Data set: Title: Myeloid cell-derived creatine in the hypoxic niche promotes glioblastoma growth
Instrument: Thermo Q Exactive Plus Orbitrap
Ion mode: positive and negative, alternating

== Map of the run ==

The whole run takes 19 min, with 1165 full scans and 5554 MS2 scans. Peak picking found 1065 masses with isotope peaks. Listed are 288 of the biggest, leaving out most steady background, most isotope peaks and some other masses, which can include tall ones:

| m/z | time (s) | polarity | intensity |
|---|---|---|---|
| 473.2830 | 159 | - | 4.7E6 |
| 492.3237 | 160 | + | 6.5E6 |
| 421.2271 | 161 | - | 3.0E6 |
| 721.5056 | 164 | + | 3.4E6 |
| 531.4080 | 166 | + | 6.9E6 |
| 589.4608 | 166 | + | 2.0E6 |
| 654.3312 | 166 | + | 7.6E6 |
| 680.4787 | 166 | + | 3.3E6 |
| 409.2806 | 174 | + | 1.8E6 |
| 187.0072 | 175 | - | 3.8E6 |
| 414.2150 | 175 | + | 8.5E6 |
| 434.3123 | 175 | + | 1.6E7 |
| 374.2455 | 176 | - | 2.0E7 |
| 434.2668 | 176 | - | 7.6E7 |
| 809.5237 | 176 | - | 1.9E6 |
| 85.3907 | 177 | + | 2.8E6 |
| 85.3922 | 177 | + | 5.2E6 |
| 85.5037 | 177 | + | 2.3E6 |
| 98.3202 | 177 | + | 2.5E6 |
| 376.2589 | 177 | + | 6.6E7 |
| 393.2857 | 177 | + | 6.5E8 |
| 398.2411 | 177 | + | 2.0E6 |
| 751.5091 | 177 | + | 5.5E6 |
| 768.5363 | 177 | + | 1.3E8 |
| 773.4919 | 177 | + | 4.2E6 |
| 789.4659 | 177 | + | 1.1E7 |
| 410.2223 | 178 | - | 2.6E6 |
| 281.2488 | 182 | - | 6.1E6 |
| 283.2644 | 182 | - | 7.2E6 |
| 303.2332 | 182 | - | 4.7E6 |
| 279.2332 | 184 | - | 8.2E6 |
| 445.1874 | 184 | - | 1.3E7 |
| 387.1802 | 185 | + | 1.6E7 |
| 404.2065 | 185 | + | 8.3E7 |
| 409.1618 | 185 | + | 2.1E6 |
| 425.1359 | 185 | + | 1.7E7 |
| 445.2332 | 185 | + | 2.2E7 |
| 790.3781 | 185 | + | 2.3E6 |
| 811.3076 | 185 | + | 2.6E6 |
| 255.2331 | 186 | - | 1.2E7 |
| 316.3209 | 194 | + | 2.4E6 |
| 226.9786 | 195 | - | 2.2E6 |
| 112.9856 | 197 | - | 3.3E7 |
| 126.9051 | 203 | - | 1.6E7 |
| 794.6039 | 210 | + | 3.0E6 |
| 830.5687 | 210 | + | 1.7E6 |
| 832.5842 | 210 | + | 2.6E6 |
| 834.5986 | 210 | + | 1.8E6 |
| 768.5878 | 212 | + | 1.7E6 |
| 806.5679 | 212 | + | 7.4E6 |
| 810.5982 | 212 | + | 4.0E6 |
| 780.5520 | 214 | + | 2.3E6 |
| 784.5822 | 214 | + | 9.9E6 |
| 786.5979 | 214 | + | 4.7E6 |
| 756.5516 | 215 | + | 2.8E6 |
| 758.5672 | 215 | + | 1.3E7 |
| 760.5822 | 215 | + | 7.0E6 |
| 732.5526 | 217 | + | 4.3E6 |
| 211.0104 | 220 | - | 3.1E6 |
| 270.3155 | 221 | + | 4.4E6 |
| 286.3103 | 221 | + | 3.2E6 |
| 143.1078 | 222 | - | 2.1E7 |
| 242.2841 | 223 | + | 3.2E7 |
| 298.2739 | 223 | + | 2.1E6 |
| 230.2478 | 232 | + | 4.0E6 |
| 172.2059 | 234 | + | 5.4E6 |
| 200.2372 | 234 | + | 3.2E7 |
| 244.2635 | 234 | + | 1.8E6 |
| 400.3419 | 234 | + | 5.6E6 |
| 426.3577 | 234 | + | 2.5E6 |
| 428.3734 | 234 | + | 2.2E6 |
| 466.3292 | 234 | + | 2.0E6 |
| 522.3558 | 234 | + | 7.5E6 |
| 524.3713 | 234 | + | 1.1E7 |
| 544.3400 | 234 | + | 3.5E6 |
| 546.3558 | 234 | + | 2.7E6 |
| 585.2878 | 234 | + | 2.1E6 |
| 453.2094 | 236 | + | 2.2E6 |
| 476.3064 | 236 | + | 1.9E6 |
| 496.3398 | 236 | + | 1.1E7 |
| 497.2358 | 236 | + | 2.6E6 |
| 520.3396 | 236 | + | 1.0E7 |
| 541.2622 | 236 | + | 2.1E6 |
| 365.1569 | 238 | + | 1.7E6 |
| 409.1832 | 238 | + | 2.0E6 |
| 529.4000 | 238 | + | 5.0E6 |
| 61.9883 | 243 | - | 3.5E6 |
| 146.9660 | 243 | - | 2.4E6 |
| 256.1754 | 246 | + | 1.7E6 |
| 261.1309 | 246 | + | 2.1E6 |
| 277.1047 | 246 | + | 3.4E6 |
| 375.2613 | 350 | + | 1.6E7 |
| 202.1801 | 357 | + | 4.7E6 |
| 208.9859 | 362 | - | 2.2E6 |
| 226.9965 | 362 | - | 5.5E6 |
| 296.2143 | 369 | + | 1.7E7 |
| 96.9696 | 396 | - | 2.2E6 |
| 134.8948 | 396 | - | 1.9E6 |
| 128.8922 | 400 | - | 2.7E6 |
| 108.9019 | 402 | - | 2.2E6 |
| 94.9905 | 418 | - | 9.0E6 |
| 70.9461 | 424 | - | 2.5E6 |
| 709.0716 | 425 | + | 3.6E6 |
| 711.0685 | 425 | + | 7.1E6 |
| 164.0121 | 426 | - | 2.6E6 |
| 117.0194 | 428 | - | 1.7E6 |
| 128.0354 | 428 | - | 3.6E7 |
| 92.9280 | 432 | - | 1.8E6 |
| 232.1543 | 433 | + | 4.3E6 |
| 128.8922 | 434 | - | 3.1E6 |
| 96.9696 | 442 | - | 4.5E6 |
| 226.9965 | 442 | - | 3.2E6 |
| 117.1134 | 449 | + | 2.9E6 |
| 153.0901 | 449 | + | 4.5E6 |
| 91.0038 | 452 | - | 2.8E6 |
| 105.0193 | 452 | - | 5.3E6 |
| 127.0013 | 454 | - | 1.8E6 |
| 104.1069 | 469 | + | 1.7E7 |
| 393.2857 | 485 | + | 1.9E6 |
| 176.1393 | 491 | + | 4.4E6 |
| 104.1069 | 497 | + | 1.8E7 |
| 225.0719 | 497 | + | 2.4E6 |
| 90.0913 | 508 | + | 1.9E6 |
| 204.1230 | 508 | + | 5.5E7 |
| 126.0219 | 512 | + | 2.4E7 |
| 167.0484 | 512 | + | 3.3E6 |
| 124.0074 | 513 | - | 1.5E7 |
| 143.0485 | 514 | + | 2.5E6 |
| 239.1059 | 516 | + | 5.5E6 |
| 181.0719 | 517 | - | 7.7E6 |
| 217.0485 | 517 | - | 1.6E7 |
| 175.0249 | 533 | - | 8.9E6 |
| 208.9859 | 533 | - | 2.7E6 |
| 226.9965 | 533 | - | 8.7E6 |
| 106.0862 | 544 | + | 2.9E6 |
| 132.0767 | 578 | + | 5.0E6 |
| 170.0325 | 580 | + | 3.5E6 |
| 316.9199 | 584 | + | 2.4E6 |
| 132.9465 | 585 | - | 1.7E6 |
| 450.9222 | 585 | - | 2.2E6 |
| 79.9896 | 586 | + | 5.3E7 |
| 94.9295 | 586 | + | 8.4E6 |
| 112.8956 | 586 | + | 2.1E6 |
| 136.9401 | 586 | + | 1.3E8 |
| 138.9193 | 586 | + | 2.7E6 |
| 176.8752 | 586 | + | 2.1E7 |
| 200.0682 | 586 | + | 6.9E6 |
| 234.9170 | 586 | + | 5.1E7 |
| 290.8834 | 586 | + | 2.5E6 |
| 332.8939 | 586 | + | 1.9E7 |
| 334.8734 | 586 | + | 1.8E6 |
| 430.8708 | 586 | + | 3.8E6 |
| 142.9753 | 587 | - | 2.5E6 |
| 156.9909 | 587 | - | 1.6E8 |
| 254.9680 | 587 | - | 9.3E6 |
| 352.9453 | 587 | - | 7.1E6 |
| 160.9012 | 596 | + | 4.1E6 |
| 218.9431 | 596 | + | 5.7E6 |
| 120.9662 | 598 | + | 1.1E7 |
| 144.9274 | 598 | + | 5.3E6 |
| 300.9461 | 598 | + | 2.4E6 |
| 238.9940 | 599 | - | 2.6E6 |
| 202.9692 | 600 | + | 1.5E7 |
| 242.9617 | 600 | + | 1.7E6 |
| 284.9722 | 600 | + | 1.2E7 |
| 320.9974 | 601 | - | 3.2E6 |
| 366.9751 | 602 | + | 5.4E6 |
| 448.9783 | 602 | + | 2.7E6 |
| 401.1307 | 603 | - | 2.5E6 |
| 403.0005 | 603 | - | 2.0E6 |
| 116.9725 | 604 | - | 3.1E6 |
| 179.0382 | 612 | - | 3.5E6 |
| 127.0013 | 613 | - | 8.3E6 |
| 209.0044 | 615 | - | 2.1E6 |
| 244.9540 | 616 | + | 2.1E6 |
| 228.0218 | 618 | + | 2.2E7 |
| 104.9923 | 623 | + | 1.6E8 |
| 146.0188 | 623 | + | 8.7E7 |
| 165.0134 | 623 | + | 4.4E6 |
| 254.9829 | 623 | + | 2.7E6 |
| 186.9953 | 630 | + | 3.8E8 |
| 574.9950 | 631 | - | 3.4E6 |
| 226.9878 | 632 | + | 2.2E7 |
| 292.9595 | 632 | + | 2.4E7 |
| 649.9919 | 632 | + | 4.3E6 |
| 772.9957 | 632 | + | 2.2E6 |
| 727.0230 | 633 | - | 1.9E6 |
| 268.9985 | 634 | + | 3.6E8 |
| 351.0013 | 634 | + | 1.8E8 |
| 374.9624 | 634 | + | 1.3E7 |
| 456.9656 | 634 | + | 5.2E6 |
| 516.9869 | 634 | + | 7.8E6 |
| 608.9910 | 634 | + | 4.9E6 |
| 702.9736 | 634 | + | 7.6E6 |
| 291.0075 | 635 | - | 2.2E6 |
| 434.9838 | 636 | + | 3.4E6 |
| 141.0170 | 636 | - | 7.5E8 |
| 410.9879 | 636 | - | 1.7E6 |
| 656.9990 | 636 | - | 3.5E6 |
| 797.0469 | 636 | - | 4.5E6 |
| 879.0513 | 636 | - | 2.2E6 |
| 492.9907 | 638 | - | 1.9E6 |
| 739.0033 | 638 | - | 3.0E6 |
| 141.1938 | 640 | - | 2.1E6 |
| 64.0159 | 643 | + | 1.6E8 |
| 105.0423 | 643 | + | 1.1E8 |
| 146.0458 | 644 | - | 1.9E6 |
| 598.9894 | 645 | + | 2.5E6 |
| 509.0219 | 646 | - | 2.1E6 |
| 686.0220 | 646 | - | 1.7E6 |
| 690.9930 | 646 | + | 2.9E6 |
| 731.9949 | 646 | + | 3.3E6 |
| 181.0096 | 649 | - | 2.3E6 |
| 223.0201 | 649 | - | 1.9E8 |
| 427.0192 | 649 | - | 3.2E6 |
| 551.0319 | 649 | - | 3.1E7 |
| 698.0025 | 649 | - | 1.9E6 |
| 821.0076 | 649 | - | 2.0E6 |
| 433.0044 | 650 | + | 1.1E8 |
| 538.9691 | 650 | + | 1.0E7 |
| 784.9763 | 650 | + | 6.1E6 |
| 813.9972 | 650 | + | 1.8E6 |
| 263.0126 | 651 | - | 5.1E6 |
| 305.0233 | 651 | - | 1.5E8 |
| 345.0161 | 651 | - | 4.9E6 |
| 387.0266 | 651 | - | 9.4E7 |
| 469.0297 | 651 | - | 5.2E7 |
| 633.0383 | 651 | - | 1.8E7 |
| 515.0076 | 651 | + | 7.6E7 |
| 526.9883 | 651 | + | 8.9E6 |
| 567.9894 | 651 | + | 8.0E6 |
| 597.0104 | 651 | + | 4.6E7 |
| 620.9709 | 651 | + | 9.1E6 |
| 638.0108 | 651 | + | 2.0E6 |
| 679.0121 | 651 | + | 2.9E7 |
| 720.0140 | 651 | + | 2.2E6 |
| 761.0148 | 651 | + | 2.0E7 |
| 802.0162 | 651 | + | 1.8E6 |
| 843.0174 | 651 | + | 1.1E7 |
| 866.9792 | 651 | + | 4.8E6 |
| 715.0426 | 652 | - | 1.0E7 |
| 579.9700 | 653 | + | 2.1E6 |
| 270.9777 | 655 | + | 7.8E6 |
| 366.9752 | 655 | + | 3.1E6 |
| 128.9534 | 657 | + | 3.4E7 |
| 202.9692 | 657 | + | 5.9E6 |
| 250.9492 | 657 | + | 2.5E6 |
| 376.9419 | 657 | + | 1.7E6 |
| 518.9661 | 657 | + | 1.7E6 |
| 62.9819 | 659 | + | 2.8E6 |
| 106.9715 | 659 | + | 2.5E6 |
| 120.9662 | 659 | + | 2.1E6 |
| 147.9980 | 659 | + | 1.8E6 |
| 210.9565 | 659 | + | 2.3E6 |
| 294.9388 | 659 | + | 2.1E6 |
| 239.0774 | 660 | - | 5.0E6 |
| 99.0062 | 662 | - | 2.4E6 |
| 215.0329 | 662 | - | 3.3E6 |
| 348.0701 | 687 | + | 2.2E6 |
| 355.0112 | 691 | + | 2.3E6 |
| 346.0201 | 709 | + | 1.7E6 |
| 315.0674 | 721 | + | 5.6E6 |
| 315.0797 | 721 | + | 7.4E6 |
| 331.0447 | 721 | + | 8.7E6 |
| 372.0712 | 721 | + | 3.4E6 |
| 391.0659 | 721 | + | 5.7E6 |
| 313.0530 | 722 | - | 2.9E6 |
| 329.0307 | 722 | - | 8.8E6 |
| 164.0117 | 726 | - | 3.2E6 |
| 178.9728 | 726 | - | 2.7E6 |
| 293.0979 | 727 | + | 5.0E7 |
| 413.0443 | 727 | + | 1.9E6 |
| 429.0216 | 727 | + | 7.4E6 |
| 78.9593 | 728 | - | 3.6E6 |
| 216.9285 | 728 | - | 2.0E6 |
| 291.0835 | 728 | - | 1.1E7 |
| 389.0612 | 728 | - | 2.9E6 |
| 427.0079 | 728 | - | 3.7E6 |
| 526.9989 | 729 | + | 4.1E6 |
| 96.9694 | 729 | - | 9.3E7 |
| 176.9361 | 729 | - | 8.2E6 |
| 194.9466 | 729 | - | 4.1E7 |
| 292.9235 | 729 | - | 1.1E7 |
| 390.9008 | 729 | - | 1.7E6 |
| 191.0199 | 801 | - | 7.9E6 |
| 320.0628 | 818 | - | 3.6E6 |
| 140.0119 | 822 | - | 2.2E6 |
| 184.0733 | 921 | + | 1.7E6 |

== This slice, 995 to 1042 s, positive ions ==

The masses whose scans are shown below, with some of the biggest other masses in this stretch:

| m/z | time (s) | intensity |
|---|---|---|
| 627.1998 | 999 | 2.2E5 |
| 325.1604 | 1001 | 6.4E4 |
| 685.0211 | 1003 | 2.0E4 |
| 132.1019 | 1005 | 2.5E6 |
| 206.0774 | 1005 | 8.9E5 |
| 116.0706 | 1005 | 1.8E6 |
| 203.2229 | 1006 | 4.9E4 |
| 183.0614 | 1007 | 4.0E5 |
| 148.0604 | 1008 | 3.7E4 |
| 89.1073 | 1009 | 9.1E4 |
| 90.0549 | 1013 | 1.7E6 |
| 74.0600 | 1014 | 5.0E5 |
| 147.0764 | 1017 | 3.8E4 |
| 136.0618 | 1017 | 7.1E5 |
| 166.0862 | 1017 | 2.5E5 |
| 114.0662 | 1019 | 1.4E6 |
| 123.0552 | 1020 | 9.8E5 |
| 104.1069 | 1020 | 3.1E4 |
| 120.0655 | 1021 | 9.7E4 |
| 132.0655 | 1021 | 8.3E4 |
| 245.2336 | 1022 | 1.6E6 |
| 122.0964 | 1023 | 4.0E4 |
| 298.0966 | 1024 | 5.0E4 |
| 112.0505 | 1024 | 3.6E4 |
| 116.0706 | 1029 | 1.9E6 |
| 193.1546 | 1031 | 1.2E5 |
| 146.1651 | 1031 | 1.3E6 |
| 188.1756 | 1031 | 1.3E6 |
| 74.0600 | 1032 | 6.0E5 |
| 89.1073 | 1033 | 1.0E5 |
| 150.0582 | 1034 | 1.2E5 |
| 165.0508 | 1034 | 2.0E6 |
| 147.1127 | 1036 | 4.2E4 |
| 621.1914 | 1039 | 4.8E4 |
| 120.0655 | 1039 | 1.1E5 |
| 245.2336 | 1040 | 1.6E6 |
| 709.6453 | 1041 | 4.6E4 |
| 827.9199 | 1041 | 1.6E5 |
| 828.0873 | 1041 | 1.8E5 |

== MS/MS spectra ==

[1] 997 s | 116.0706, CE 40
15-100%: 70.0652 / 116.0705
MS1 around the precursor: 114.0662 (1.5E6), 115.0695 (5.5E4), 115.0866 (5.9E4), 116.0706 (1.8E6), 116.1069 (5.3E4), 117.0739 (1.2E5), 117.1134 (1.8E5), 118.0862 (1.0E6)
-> Proline, O=C(O)C1CCCN1; C5H9NO2, [M+H]+. No standard was run. (p = 0.90). Likely class: Carboxylic acids and derivatives. This scan alone may not settle the call.
Assigned peaks:
70.0652: C4H8N+ pyrrolinium (proline/pyrrolidine immonium)
116.0705: C5H10NO2+ precursor
Chance of each structure for C5H9NO2 [M+H]+:
Proline, O=C(O)C1CCCN1 (90%)
other (10%)

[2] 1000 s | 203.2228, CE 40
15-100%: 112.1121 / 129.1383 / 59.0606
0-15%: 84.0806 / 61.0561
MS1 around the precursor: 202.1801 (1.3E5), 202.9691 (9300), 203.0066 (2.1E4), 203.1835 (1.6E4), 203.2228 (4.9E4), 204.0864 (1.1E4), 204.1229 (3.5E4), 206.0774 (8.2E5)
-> Ion formula C10H27N4+; adduct and structure open. Much of the strong signal is not assigned to this ion.

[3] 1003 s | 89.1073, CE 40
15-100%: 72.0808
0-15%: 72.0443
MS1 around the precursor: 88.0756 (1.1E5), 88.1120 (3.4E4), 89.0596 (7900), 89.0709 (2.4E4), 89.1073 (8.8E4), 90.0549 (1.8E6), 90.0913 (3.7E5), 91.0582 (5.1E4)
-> Likely formula C4H12N2 ([M+H]+, ion C4H13N2+). (p = 0.75). Likely class: Organonitrogen compounds.
Assigned peaks:
72.0808: C4H10N+ (loss of NH3)
Chance of each structure for C4H12N2 [M+H]+:
Putrescine, NCCCCN (16%)
1,1-Dimethylethylenediamine, CN(C)CCN (4%)
N'-methylpropane-1,3-diamine, CNCCCN (4%)
N-Ethylethylenediamine, CCNCCN (3%)
other (73%)

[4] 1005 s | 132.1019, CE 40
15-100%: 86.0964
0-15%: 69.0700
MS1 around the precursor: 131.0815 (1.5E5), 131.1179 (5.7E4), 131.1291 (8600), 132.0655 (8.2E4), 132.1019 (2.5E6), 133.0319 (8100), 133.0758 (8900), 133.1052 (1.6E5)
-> [M+H]+ of C6H13NO2; a weak lead is Isoleucine, CCC(C)C(N)C(=O)O or something close to it. (p = 0.53). Likely class: Carboxylic acids and derivatives.
Assigned peaks:
69.0700: C5H9+ (loss of CH5NO2)
86.0964: C5H12N+ (loss of CH2O2)

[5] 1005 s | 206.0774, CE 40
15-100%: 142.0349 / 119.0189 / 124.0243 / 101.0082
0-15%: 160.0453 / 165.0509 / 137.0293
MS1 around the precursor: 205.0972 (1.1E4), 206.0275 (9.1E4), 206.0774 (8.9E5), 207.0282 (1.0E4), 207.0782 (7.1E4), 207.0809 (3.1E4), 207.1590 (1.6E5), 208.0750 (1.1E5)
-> Probably not a sample metabolite as such: magnesium adduct ion, MgC8H12N3O2+. (p = 0.76)

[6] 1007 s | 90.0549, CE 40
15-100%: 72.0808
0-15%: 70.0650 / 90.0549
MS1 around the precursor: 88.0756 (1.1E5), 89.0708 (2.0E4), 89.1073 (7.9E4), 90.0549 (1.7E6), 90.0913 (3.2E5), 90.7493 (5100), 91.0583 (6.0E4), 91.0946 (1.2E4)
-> Ion formula probably C3H8NO2+. Much of the strong signal is not assigned to this ion.

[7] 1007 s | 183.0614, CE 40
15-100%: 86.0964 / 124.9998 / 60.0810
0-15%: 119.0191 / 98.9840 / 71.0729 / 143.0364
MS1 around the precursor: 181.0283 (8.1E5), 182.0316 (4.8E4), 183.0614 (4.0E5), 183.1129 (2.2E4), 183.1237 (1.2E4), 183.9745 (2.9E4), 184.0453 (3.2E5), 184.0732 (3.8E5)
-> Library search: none. No formula scored well.

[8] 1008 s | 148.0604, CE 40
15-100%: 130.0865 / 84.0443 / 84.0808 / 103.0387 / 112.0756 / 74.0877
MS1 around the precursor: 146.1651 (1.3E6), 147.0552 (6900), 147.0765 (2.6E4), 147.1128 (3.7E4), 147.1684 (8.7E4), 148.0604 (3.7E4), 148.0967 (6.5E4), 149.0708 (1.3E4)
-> Ion formula C5H10NO4+; adduct and structure open. The spectrum may be mixed.

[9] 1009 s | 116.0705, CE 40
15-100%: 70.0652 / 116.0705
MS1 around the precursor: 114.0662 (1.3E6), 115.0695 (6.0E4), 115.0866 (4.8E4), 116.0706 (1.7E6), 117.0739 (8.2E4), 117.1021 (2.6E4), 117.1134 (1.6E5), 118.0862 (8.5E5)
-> Proline, O=C(O)C1CCCN1; C5H9NO2, [M+H]+. No standard was run. (p = 0.90). Likely class: Carboxylic acids and derivatives. This scan alone may not settle the call.
Assigned peaks:
70.0652: C4H8N+ pyrrolinium (proline/pyrrolidine immonium)
116.0705: C5H10NO2+ precursor
Chance of each structure for C5H9NO2 [M+H]+:
Proline, O=C(O)C1CCCN1 (90%)
other (10%)

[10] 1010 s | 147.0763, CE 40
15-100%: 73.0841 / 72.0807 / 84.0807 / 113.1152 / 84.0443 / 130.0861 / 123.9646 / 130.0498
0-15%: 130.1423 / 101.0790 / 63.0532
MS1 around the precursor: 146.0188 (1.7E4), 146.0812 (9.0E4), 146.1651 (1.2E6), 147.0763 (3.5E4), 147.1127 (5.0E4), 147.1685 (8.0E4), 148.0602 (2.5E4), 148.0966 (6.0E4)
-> Ion formula C5H11N2O3+; adduct and structure open. The spectrum may be mixed.

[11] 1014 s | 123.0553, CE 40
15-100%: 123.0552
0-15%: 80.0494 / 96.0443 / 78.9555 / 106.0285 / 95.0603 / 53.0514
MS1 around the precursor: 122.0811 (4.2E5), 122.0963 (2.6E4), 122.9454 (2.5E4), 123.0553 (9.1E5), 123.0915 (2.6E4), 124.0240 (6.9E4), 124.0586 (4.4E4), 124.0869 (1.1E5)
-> [M+H]+ of C6H6N2O, probably Nicotinamide, NC(=O)c1cccnc1. (p = 0.86). Likely class: Pyridines and derivatives.
Assigned peaks:
80.0494: C5H6N+ (loss of HNCO)
95.0603: C5H7N2+ (loss of CO)
96.0443: C5H6NO+ (loss of HCN)
106.0285: C6H4NO+ (loss of NH3)
123.0552: C6H7N2O+ precursor
Chance of each structure for C6H6N2O [M+H]+:
Nicotinamide, NC(=O)c1cccnc1 (86%)
other (14%)

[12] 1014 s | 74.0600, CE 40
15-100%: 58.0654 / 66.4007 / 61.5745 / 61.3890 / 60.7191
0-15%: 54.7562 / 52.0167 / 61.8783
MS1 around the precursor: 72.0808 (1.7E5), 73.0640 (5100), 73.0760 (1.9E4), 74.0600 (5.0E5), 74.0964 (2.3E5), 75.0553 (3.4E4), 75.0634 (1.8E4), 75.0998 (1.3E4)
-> Ion formula C3H8NO+; adduct and structure open. This scan alone may not settle the call. Much of the strong signal is not assigned to this ion.

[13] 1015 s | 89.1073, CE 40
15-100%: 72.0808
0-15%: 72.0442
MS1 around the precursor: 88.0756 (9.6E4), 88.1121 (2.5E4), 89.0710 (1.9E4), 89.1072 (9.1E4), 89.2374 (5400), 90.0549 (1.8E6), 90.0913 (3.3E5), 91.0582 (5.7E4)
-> Likely formula C4H12N2 ([M+H]+, ion C4H13N2+). (p = 0.78). Likely class: Organonitrogen compounds.
Assigned peaks:
72.0808: C4H10N+ (loss of NH3)
Chance of each structure for C4H12N2 [M+H]+:
Putrescine, NCCCCN (11%)
other (89%)

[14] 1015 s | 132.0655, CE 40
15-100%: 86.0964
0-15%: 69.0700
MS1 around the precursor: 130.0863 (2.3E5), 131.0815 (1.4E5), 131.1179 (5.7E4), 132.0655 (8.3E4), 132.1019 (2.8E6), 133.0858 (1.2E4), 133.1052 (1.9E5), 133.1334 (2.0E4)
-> Ion formula probably C5H10NO3+. The call may need more than this one scan. Much of the strong signal is not assigned to this ion. The spectrum may be mixed.

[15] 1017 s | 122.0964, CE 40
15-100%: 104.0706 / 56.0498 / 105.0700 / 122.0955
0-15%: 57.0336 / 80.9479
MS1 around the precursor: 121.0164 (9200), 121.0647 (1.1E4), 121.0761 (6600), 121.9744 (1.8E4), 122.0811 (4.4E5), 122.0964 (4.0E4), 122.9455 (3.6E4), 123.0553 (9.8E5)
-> Ion formula C8H12N+; adduct and structure open. The spectrum may be mixed.

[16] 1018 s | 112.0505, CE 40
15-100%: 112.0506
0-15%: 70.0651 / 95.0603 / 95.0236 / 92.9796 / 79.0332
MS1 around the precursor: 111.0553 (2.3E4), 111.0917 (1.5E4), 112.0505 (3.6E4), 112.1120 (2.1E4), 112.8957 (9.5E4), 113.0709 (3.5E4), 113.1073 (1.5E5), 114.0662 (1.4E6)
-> Ion formula probably C4H6N3O+.

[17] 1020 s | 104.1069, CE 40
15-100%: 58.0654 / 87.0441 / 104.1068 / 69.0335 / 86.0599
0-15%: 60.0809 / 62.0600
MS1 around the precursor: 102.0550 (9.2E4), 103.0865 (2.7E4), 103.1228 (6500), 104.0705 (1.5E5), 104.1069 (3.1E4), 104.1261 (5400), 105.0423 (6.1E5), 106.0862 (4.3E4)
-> [M]+ of C5H14NO; probably Choline, C[N+](C)(C)CCO or a near isomer. (p = 0.80) Likely class: Organonitrogen compounds. The spectrum may be mixed.
Assigned peaks:
58.0654: C3H8N+ (loss of C2H6O)
60.0809: C3H10N+ (loss of C2H4O)
62.0600: C2H8NO+ (loss of C3H6)
104.1068: C5H14NO+ precursor
Chance of each structure for C5H14NO [M]+:
Choline, C[N+](C)(C)CCO (47%)
other (53%)

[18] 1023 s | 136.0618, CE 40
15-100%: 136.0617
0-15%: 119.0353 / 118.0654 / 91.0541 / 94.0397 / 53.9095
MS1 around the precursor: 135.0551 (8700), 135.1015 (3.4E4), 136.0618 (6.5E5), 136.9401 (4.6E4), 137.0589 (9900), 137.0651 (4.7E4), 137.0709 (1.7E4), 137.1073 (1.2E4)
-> Ion formula C5H6N5+; adduct and structure open. May be an in-source fragment.

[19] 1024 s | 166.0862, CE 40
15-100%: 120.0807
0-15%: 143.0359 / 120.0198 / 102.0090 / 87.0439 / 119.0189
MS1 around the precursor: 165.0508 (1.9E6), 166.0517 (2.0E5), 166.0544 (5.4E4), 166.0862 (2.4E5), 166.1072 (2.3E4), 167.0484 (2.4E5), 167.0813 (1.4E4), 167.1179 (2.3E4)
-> [M+H]+ of C9H11NO2; probably Phenylalanine, NC(Cc1ccccc1)C(=O)O or a near isomer. (p = 0.72) The spectrum may be mixed.
Assigned peaks:
87.0439: C4H7O2+ (loss of C5H5N)
120.0807: C8H10N+ (loss of CH2O2)
Chance of each structure for C9H11NO2 [M+H]+:
Phenylalanine, NC(Cc1ccccc1)C(=O)O (46%)
other (54%)

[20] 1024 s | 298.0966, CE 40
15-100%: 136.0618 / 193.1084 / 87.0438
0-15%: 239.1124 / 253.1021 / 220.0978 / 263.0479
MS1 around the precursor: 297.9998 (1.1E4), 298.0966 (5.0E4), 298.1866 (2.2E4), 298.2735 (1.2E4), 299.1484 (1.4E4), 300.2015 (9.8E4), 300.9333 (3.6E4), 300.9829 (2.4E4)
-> [M+H]+ of C11H15N5O3S, probably 5'-methylthioadenosine, CSCC1OC(n2cnc3c(N)ncnc32)C(O)C1O. (p = 0.76). Likely class: 5'-deoxyribonucleosides.
Assigned peaks:
87.0438: C4H7O2+
136.0618: C5H6N5+ protonated adenine
193.1084: C9H13N4O+
Chance of each structure for C11H15N5O3S [M+H]+:
5'-methylthioadenosine, CSCC1OC(n2cnc3c(N)ncnc32)C(O)C1O (76%)
other (24%)

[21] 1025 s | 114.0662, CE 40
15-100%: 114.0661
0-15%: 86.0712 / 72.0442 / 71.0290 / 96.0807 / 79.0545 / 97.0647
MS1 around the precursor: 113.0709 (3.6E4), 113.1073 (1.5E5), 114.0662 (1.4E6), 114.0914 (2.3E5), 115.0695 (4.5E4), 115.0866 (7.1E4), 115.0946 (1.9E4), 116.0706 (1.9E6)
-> [M+H]+ of C4H7N3O; a weak lead is Creatinine, CN1CC(=O)NC1=N or something close to it. (p = 0.52). Likely class: Carboxylic acids and derivatives.
Assigned peaks:
72.0442: C3H6NO+ (loss of CH2N2)
86.0712: C3H8N3+ (loss of CO)
114.0661: C4H8N3O+ precursor
Chance of each structure:
Creatinine, CN1CC(=O)NC1=N as [M+H]+ (37%)
Creatine, CN(CC(=O)O)C(=N)N as [M+H-H2O]+ (7%)
other (56%)

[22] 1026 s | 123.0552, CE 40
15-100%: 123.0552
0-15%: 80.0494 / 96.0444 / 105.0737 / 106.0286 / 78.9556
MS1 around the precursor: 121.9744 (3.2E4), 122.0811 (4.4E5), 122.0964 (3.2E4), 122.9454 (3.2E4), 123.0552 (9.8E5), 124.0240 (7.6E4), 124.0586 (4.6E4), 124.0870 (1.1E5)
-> Nicotinamide, NC(=O)c1cccnc1; C6H6N2O, [M+H]+. No standard was run. (p = 0.91). Likely class: Pyridines and derivatives.
Assigned peaks:
80.0494: C5H6N+ (loss of HNCO)
96.0444: C5H6NO+ (loss of HCN)
106.0286: C6H4NO+ (loss of NH3)
123.0552: C6H7N2O+ precursor
Chance of each structure for C6H6N2O [M+H]+:
Nicotinamide, NC(=O)c1cccnc1 (91%)
other (9%)

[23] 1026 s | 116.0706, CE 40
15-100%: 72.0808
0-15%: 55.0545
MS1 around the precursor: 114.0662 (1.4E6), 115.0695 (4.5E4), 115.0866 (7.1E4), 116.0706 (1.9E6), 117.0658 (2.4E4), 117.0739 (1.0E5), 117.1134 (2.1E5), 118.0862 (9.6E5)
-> Ion formula C5H10NO2+; adduct and structure open. (p = 1.00).
Assigned peaks:
55.0545: C4H7+ (loss of CH3NO2)
72.0808: C4H10N+ (loss of CO2)

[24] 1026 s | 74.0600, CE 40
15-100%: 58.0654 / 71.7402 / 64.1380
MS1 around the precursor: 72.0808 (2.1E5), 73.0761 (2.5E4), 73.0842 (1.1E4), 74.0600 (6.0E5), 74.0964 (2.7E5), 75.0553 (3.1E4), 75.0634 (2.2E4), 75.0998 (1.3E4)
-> Ion formula C3H8NO+; adduct and structure open. This scan alone may not settle the call.

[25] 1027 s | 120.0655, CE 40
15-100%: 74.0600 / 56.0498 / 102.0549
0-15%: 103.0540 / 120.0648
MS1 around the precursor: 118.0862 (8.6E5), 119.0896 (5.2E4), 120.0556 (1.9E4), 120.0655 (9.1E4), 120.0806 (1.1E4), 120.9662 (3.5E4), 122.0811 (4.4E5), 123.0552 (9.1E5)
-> Likely formula C4H9NO3 ([M+H]+, ion C4H10NO3+). (p = 1.00). Likely class: Carboxylic acids and derivatives.
Assigned peaks:
56.0498: C3H6N+ (loss of CH2O2 + H2O)
74.0600: C3H8NO+ (loss of CH2O2)
102.0549: C4H8NO2+ (loss of H2O)
120.0648: C4H10NO3+ precursor
Chance of each structure for C4H9NO3 [M+H]+:
threonine, CC(O)C(N)C(=O)O (16%)
other (84%)

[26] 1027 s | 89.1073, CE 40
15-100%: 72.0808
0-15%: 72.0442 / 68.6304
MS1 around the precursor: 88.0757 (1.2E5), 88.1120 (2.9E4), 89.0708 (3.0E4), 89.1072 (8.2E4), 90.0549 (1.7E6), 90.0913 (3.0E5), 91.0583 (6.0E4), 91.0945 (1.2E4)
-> [M+H]+ of C4H12N2; a weak lead is Putrescine, NCCCCN or something close to it. (p = 0.62). Likely class: Organonitrogen compounds.
Assigned peaks:
72.0808: C4H10N+ (loss of NH3)
Chance of each structure for C4H12N2 [M+H]+:
Putrescine, NCCCCN (46%)
other (54%)

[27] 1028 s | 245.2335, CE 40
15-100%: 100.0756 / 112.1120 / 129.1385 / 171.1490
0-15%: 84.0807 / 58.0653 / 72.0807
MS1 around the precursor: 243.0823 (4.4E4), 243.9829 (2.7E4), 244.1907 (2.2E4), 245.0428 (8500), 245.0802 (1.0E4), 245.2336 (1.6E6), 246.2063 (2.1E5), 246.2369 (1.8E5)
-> [M+H]+, C12H28N4O, CC(=O)NCCCNCCCCNCCCN, N1-acetylspermine [level 2] Regioisomers cannot be ruled out by MS2. Class: Organic acids and derivatives > Carboxylic acids and derivatives.
Assigned peaks:
58.0653: C3H8N+
72.0807: C4H10N+
84.0807: C5H10N+
100.0756: C5H10NO+ (piece *CCCNC(C)=O)
112.1120: C7H14N+
129.1385: C7H17N2+ (piece *CCCCNCCCN)
171.1490: C9H19N2O+ (piece *CCCCNCCCNC(C)=O)

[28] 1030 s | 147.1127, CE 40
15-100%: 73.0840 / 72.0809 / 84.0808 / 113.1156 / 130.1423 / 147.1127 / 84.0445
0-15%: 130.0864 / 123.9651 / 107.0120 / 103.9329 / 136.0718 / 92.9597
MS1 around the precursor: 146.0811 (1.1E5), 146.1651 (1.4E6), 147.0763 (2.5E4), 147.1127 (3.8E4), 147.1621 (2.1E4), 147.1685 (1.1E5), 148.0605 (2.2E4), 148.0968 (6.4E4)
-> Ion formula C6H15N2O2+; adduct and structure open. (p = 1.00) The spectrum may be mixed.
Assigned peaks:
72.0809: C4H10N+ (loss of C2H5NO2)
84.0445: C4H6NO+
84.0808: C5H10N+ (loss of CH5NO2)
130.0864: C6H12NO2+ (loss of NH3)
147.1127: C6H15N2O2+ precursor

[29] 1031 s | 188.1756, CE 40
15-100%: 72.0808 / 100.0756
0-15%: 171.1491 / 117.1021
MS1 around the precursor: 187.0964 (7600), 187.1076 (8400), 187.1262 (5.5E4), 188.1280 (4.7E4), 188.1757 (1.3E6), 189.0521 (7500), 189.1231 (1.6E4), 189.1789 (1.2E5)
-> [M+H]+ of C9H21N3O; probably N8-Acetylspermidine, CC(=O)NCCCCNCCCN or a near isomer. (p = 0.72). Likely class: Carboximidic acids and derivatives.
Assigned peaks:
72.0808: C4H10N+
100.0756: C5H10NO+ (loss of C4H12N2)
117.1021: C5H13N2O+ (loss of C4H9N)
171.1491: C9H19N2O+ (loss of NH3)

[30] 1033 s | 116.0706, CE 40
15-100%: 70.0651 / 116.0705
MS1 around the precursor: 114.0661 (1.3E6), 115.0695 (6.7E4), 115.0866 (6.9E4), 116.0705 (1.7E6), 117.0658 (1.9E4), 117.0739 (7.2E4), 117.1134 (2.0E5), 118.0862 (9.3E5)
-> Proline, O=C(O)C1CCCN1; C5H9NO2, [M+H]+. No standard was run. (p = 0.90). Likely class: Carboxylic acids and derivatives. This scan alone may not settle the call.
Assigned peaks:
70.0651: C4H8N+ pyrrolinium (proline/pyrrolidine immonium)
116.0705: C5H10NO2+ precursor
Chance of each structure for C5H9NO2 [M+H]+:
Proline, O=C(O)C1CCCN1 (90%)
other (10%)

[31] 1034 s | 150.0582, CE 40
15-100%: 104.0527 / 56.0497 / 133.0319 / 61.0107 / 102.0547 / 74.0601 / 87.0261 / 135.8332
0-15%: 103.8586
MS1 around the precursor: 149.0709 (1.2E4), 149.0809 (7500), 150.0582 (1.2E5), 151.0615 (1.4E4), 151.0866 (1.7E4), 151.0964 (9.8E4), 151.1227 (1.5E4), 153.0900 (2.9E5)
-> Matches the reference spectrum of Methionine. Formula C5H11NO2S, ion [M+H]+, structure CSCCC(N)C(=O)O. Belongs to Organic acids and derivatives > Carboxylic acids and derivatives.
Assigned peaks:
56.0497: C3H6N+ (loss of C2H6O2S)
61.0107: C2H5S+ (loss of C3H7NO2)
74.0601: C3H8NO+ (loss of C2H4OS)
87.0261: C4H7S+ (loss of CH5NO2)
102.0547: C4H8NO2+ (loss of CH4S)
104.0527: C4H10NS+ (loss of CH2O2)
133.0319: C5H9O2S+ (loss of NH3)

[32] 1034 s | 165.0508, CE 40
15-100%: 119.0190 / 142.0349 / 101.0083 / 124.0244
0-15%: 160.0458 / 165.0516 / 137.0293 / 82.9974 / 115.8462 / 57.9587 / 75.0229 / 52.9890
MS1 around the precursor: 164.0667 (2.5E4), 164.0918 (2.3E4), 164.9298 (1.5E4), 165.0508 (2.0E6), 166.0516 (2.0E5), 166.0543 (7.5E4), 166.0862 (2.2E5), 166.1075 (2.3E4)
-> Probably not a sample metabolite as such: magnesium adduct ion, MgC6H9N2O2+. (p = 0.94)

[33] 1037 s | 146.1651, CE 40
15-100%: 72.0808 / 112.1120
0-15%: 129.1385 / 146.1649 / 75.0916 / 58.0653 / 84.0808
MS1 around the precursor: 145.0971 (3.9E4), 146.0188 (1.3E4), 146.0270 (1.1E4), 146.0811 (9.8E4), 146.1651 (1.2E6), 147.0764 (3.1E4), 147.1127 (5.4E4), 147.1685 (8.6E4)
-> [M+H]+, C7H19N3, NCCCCNCCCN, spermidine [level 2]. (Organic nitrogen compounds > Organonitrogen compounds).
Assigned peaks:
58.0653: C3H8N+ (loss of C4H12N2)
72.0808: C4H10N+ (piece *CCCCN)
75.0916: C3H11N2+ (loss of C4H9N)
129.1385: C7H17N2+ (loss of NH3)
146.1649: C7H20N3+ precursor

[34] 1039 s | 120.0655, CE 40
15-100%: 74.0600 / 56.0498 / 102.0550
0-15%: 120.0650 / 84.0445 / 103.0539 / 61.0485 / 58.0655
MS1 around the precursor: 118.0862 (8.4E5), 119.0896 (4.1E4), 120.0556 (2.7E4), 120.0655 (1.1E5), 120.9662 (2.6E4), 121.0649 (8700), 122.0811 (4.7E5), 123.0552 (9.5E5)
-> Likely formula C4H9NO3 ([M+H]+, ion C4H10NO3+). (p = 1.00). Likely class: Carboxylic acids and derivatives.
Assigned peaks:
56.0498: C3H6N+ (loss of CH2O2 + H2O)
58.0655: C3H8N+ (loss of CH2O3)
74.0600: C3H8NO+ (loss of CH2O2)
84.0445: C4H6NO+ (loss of 2 H2O)
102.0550: C4H8NO2+ (loss of H2O)
120.0650: C4H10NO3+ precursor
Chance of each structure for C4H9NO3 [M+H]+:
threonine, CC(O)C(N)C(=O)O (16%)
other (84%)

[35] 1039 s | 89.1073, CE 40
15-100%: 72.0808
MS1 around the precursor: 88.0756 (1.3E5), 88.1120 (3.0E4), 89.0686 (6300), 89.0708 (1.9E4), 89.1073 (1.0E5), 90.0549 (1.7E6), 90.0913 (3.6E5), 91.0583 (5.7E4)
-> [M+H]+ of C4H12N2; a weak lead is Putrescine, NCCCCN or something close to it. (p = 0.62). Likely class: Organonitrogen compounds.
Assigned peaks:
72.0808: C4H10N+ (loss of NH3)
Chance of each structure for C4H12N2 [M+H]+:
Putrescine, NCCCCN (46%)
other (54%)

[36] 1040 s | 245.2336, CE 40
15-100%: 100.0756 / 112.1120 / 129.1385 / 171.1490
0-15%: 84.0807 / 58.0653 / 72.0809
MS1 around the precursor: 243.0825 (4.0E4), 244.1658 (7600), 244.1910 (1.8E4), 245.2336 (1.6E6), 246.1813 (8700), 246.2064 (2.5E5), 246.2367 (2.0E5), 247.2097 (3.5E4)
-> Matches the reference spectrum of N1-acetylspermine. Formula C12H28N4O, ion [M+H]+, structure C(N)CCNCCCCNCCCNC(C)=O. Isomers are not excluded. Belongs to Carboxylic acids and derivatives.
Assigned peaks:
58.0653: C3H8N+
84.0807: C5H10N+
100.0756: C5H10NO+ (piece *CCCNC(C)=O)
112.1120: C7H14N+
129.1385: C7H17N2+ (piece *CCCCNCCCN)
171.1490: C9H19N2O+ (piece *CCCCNCCCNC(C)=O)

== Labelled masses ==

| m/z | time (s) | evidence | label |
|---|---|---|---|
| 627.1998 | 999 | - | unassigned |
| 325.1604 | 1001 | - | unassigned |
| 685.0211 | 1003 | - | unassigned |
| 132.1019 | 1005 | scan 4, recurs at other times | tentatively Isoleucine or an isomer, C6H13NO2 [M+H]+ (perhaps background, or a peak's tail) |
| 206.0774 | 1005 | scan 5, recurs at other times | probably a magnesium adduct ion (perhaps background, or a peak's tail) |
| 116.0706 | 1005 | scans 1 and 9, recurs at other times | likely Proline, C5H9NO2 [M+H]+ (perhaps background, or a peak's tail) |
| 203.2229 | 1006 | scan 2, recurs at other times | probably C10H27N4+ (the spectrum may be mixed) (perhaps background, or a peak's tail) |
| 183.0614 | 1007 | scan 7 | unassigned |
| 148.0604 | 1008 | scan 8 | probably C5H10NO4+ (the spectrum may be mixed) |
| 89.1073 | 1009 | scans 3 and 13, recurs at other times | probably C4H12N2 [M+H]+ (perhaps background, or a peak's tail) |
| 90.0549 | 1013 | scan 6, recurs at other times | tentatively C3H8NO2+ (the spectrum may be mixed) (perhaps background, or a peak's tail) |
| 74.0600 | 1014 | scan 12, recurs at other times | probably C3H8NO+ (the spectrum may be mixed) (perhaps background, or a peak's tail) |
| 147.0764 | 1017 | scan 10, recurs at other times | probably C5H11N2O3+ (the spectrum may be mixed) (perhaps background, or a peak's tail) |
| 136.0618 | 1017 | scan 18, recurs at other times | probably C5H6N5+ (perhaps background, or a peak's tail) |
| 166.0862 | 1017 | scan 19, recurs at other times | likely Phenylalanine or an isomer, C9H11NO2 [M+H]+ (the spectrum may be mixed) (perhaps background, or a peak's tail) |
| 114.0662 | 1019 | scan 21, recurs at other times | tentatively Creatinine or an isomer, C4H7N3O [M+H]+ (perhaps background, or a peak's tail) |
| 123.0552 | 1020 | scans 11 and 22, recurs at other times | likely Nicotinamide, C6H6N2O [M+H]+ (perhaps background, or a peak's tail) |
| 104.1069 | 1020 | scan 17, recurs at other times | likely Choline or an isomer, C5H14NO [M]+ (the spectrum may be mixed) (perhaps background, or a peak's tail) |
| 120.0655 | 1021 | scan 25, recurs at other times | probably C4H9NO3 [M+H]+ (perhaps background, or a peak's tail) |
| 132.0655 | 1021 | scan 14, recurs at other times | tentatively C5H10NO3+ (the spectrum may be mixed) (perhaps background, or a peak's tail) |
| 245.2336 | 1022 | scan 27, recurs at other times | putatively N1-acetylspermine, C12H28N4O [M+H]+ (perhaps background, or a peak's tail) |
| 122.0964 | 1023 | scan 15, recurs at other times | probably C8H12N+ (the spectrum may be mixed) (perhaps background, or a peak's tail) |
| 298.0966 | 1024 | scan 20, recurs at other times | likely 5'-methylthioadenosine, C11H15N5O3S [M+H]+ (perhaps background, or a peak's tail) |
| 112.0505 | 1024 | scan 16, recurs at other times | tentatively C4H6N3O+ (perhaps background, or a peak's tail) |
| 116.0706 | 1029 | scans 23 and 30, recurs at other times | likely Proline, C5H9NO2 [M+H]+ (perhaps background, or a peak's tail) |
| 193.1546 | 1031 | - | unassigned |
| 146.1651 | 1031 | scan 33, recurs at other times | putatively spermidine, C7H19N3 [M+H]+ (perhaps background, or a peak's tail) |
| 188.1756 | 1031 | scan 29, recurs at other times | likely N8-Acetylspermidine or an isomer, C9H21N3O [M+H]+ (perhaps background, or a peak's tail) |
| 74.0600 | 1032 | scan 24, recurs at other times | probably C3H8NO+ (perhaps background, or a peak's tail) |
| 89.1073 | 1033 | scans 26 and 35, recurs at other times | tentatively Putrescine or an isomer, C4H12N2 [M+H]+ (perhaps background, or a peak's tail) |
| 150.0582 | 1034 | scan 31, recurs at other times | putatively Methionine, C5H11NO2S [M+H]+ (perhaps background, or a peak's tail) |
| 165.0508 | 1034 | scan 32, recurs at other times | probably a magnesium adduct ion (perhaps background, or a peak's tail) |
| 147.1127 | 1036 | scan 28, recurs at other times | C6H15N2O2+ (the spectrum may be mixed) (perhaps background, or a peak's tail) |
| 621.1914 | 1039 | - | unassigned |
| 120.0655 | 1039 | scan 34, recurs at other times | probably C4H9NO3 [M+H]+ (perhaps background, or a peak's tail) |
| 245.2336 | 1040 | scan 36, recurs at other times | putatively N1-acetylspermine, C12H28N4O [M+H]+ (perhaps background, or a peak's tail) |
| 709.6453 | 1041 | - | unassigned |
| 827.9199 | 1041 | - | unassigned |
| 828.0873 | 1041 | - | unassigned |